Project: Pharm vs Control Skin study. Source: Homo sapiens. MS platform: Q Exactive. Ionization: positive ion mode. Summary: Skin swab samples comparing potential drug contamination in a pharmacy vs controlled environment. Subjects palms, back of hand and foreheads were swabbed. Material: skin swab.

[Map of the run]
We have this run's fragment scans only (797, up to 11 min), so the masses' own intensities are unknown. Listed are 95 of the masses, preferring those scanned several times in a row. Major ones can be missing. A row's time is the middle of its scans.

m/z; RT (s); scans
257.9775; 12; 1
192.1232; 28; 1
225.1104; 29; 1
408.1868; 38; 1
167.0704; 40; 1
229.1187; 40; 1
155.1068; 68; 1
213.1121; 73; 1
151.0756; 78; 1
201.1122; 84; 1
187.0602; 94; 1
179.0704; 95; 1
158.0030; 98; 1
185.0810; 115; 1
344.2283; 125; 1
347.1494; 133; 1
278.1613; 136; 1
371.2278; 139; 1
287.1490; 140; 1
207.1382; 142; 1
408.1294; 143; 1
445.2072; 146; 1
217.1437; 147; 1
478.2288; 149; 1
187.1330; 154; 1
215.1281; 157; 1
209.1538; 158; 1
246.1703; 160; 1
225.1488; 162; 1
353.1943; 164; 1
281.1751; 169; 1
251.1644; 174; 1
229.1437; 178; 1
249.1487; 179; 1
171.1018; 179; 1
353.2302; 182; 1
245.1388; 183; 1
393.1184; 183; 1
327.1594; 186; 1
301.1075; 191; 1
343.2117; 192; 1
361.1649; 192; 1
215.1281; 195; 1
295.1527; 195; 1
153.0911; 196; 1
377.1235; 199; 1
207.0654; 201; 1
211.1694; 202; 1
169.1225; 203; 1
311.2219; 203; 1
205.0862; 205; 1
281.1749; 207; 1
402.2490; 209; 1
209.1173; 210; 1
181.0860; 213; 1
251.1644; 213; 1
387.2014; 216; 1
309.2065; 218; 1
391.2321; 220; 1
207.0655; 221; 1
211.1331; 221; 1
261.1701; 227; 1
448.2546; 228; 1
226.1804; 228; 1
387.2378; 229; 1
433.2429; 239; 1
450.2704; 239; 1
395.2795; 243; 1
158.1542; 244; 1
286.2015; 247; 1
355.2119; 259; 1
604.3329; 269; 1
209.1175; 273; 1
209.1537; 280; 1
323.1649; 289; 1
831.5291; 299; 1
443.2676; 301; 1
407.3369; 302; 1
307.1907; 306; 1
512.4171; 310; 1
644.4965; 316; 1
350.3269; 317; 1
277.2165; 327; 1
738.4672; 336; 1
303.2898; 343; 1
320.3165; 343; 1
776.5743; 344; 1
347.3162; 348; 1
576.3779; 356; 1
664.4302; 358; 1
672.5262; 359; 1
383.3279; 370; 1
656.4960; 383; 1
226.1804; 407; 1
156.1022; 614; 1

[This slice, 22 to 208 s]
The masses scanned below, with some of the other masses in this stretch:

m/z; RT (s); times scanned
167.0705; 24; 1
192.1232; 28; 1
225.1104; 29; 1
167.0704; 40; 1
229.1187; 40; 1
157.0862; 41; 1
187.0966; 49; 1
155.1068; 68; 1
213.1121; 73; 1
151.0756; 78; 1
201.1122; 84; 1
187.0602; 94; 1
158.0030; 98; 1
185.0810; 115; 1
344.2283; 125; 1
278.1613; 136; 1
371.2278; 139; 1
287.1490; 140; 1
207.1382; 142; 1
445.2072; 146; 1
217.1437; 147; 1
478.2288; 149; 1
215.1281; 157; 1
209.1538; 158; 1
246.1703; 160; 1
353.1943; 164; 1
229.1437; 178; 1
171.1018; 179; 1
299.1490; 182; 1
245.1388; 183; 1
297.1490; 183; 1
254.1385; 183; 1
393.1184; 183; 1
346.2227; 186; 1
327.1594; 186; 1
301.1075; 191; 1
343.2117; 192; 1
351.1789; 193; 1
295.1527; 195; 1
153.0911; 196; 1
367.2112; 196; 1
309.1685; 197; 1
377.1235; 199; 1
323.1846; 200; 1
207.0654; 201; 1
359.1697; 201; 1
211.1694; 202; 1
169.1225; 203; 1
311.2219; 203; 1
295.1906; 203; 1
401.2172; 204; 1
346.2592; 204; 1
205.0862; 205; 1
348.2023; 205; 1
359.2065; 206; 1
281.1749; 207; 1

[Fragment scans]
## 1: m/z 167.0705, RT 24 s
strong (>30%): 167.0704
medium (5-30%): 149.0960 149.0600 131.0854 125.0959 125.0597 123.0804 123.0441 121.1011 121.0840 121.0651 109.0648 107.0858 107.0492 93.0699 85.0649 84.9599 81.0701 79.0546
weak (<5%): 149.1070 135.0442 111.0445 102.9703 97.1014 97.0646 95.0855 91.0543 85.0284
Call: Ion formula C9H11O3+; adduct and structure open. (p = 0.97)

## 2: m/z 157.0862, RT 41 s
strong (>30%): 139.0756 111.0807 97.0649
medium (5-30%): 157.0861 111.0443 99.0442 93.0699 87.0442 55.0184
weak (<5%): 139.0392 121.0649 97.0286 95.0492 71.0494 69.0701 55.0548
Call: Ion formula C8H13O3+; adduct and structure open. (p = 1.00)

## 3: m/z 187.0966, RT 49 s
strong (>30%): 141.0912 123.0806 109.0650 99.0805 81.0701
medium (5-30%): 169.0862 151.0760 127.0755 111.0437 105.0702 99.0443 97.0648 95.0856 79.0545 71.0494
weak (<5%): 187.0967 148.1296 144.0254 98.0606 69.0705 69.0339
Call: Ion formula C9H15O4+; adduct and structure open. (p = 1.00)

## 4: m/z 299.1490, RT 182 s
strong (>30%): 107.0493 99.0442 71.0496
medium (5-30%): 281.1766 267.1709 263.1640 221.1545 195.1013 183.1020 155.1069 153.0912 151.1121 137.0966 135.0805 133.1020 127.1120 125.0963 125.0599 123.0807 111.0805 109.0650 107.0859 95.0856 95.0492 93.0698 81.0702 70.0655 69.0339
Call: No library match. No confident formula. Mass differences fit C6H10O4 to 153.0912, C6H10O5 to 137.0966. By mass alone: 135.0805 C9H11O+, 127.1120 C8H15O+, 107.0493 C7H7O+, 99.0442 C5H7O2+, 71.0496 C4H7O+.

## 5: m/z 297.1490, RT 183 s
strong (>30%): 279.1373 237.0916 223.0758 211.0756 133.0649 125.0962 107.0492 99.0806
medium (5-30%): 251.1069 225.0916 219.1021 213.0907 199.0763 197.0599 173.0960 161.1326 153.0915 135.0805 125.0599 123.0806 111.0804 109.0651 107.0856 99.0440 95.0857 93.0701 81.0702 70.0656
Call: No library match. No confident formula. Mass differences fit C2H6O to 251.1069, C6H6 to 219.1021. By mass alone: 125.0962 C8H13O+, 109.0651 C7H9O+, 107.0492 C7H7O+, 99.0806 C6H11O+, 81.0702 C6H9+.

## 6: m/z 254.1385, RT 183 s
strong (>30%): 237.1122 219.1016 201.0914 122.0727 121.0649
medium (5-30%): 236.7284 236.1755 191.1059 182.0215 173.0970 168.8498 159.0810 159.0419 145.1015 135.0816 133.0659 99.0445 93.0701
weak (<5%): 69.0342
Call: Ion formula probably C13H20NO4+. (p = 0.53)

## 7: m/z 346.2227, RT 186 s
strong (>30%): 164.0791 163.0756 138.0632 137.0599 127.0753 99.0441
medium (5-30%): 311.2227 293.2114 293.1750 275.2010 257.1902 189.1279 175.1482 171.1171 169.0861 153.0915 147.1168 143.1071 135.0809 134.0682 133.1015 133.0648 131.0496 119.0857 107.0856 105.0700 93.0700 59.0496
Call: Ion C17H32NO6+, likely [M+NH4]+ of C17H28O6; structure open. A better scan would help confirm this. (p = 0.92)

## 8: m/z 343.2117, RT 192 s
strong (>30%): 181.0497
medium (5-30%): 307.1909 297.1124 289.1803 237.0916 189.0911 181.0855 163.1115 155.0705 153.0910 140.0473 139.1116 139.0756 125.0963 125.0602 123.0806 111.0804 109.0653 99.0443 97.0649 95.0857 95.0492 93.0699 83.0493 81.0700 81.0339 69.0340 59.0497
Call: Fragments: 307.1909 C18H27O4+, 181.0855 C10H13O3+, 181.0497 C9H9O4+, 99.0443 C5H7O2+, 81.0339 C5H5O+, 59.0497 C3H7O+. Ion formula probably C18H31O6+. (p = 0.88)

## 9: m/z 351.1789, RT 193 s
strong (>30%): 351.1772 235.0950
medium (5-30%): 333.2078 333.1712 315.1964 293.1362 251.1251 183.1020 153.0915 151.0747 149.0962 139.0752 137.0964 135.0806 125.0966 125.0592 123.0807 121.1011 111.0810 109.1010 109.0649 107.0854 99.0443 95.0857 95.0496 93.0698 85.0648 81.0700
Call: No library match. No confident formula. By mass alone: 109.0649 C7H9O+, 107.0854 C8H11+, 99.0443 C5H7O2+, 95.0496 C6H7O+, 93.0698 C7H9+.

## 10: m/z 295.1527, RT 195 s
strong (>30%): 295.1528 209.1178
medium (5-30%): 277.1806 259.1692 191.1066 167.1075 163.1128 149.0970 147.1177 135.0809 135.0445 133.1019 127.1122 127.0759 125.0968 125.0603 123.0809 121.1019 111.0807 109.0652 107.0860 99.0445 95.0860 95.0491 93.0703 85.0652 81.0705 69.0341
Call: Ion formula probably C14H24NaO5+. This ion alone may not settle the call. (p = 0.86)

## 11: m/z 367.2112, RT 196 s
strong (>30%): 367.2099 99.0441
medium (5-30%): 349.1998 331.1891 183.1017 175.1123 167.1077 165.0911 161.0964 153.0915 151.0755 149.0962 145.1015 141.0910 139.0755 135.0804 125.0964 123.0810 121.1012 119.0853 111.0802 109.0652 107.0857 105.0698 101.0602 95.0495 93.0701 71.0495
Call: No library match. Candidate ion formulas, none certain: C20H31O6+, score 0.77. Under C20H31O6+: fragments: 165.0911 C10H13O2+, 149.0962 C10H13O+, 99.0441 C5H7O2+. Mass differences fit H2O to 349.1998, 2 H2O to 331.1891.

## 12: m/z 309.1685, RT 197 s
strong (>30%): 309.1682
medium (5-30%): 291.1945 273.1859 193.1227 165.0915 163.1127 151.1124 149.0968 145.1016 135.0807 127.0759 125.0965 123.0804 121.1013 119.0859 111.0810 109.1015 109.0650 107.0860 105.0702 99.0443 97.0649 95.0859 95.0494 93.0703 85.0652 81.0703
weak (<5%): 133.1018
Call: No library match. No confident formula. By mass alone: 123.0804 C8H11O+, 121.1013 C9H13+, 109.0650 C7H9O+, 107.0860 C8H11+, 99.0443 C5H7O2+.

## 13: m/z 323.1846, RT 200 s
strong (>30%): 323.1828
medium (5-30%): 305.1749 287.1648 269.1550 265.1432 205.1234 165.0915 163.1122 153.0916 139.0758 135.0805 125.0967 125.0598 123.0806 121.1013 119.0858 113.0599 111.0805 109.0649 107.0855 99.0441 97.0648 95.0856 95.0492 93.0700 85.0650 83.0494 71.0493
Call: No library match. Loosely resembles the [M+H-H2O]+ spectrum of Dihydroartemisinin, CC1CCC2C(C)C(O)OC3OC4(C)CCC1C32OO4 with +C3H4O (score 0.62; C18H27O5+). No confident formula. Mass differences fit H2O to 305.1749. By mass alone: 165.0915 C10H13O2+, 163.1122 C11H15O+, 123.0806 C8H11O+, 109.0649 C7H9O+, 99.0441 C5H7O2+.

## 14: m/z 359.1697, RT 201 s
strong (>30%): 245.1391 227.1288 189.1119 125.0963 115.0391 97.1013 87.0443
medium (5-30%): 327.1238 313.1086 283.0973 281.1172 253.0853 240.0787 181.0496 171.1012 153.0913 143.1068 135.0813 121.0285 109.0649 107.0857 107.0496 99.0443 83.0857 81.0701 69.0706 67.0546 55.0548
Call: Ion formula probably C17H27O8+.

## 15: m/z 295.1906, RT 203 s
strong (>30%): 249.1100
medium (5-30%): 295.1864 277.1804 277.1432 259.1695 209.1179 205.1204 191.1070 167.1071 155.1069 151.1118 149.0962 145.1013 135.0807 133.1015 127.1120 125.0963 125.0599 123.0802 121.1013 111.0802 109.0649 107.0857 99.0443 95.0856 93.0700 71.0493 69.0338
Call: Peaks explained: 209.1179 C12H17O3+, 95.0856 C7H11+. Ion formula C17H27O4+; adduct and structure open. (p = 0.98)

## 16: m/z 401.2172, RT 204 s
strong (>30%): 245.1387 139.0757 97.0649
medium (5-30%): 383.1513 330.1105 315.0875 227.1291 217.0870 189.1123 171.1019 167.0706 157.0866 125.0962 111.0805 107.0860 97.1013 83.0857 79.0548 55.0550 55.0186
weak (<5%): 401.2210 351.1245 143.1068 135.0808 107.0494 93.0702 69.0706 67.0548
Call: Ion formula probably C20H33O8+. This spectrum alone may not be enough to confirm it. (p = 0.64)

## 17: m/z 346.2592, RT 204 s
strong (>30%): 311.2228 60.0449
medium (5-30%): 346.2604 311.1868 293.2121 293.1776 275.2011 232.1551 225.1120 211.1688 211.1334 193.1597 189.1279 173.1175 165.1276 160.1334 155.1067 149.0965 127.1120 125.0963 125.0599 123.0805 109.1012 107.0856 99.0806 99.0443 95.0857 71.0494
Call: Ion formula probably C18H36NO5+. (p = 0.88)

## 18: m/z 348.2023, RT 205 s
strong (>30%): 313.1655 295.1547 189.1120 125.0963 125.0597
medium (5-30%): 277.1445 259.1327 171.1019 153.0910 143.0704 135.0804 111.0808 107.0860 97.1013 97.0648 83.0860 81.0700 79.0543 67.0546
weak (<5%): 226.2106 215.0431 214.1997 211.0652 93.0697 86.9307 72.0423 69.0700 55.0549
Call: Fragment formulas: 313.1655 C16H25O6+, 295.1547 C16H23O5+, 189.1120 C9H17O4+, 125.0963 C8H13O+. Ion formula probably C16H30NO7+.

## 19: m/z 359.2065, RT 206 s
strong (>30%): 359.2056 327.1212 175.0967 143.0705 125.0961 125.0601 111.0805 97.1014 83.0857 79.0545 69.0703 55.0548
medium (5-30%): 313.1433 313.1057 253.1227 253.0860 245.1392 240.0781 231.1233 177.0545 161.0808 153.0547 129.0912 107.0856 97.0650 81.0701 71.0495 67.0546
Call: Fragment formulas: 143.0705 C7H11O3+, 125.0961 C8H13O+, 97.1014 C7H13+, 83.0857 C6H11+, 69.0703 C5H9+, 55.0548 C4H7+. Ion C18H31O7+, likely [M+H]+ of C18H30O7; structure open. (p = 0.81).
Ranked candidates for C18H30O7 [M+H]+:
  9-[(8-carboxyoctanoyl)oxy]-9-oxononanoic acid, O=C(O)CCCCCCCC(=O)OC(=O)CCCCCCCC(=O)O, p=0.12
  other, p=0.88

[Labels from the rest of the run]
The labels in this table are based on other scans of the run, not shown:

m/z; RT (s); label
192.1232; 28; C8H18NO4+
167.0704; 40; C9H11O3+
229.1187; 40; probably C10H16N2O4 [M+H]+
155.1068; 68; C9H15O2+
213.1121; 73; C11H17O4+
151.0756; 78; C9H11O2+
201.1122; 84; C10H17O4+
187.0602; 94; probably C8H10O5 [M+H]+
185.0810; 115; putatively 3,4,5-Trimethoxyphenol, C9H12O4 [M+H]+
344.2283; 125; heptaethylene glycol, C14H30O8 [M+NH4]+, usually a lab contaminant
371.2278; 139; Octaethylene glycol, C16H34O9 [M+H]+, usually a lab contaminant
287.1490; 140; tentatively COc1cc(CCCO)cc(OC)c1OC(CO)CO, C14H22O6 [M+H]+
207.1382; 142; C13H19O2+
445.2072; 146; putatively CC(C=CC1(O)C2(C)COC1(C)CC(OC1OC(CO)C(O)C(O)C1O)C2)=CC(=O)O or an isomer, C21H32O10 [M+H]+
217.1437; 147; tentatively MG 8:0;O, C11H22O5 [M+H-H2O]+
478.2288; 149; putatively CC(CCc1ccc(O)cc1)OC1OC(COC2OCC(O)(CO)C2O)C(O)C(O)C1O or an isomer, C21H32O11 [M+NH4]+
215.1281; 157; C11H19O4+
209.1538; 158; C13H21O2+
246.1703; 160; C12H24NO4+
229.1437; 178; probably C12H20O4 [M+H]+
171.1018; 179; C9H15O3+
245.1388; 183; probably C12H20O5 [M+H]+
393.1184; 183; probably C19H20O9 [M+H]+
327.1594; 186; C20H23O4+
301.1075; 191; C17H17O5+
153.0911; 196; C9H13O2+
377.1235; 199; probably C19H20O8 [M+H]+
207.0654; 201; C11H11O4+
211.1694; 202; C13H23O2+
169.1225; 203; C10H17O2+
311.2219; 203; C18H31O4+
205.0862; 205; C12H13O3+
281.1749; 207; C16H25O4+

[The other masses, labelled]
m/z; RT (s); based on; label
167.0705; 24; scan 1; C9H11O3+
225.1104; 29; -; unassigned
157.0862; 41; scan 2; C8H13O3+
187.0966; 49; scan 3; C9H15O4+
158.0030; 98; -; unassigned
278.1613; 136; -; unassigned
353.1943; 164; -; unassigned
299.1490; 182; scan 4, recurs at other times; unassigned (perhaps background, or a peak's tail)
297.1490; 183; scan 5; unassigned
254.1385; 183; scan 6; tentatively C13H20NO4+
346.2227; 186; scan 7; probably C17H28O6 [M+NH4]+
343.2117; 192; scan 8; tentatively C18H31O6+
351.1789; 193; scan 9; unassigned
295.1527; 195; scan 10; tentatively C14H24NaO5+
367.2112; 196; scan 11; unassigned
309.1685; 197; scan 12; unassigned
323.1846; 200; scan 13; unassigned
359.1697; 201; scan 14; tentatively C17H27O8+
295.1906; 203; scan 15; C17H27O4+
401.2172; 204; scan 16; tentatively C20H33O8+
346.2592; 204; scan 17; tentatively C18H36NO5+
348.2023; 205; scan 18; tentatively C16H30NO7+
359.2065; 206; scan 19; probably C18H30O7 [M+H]+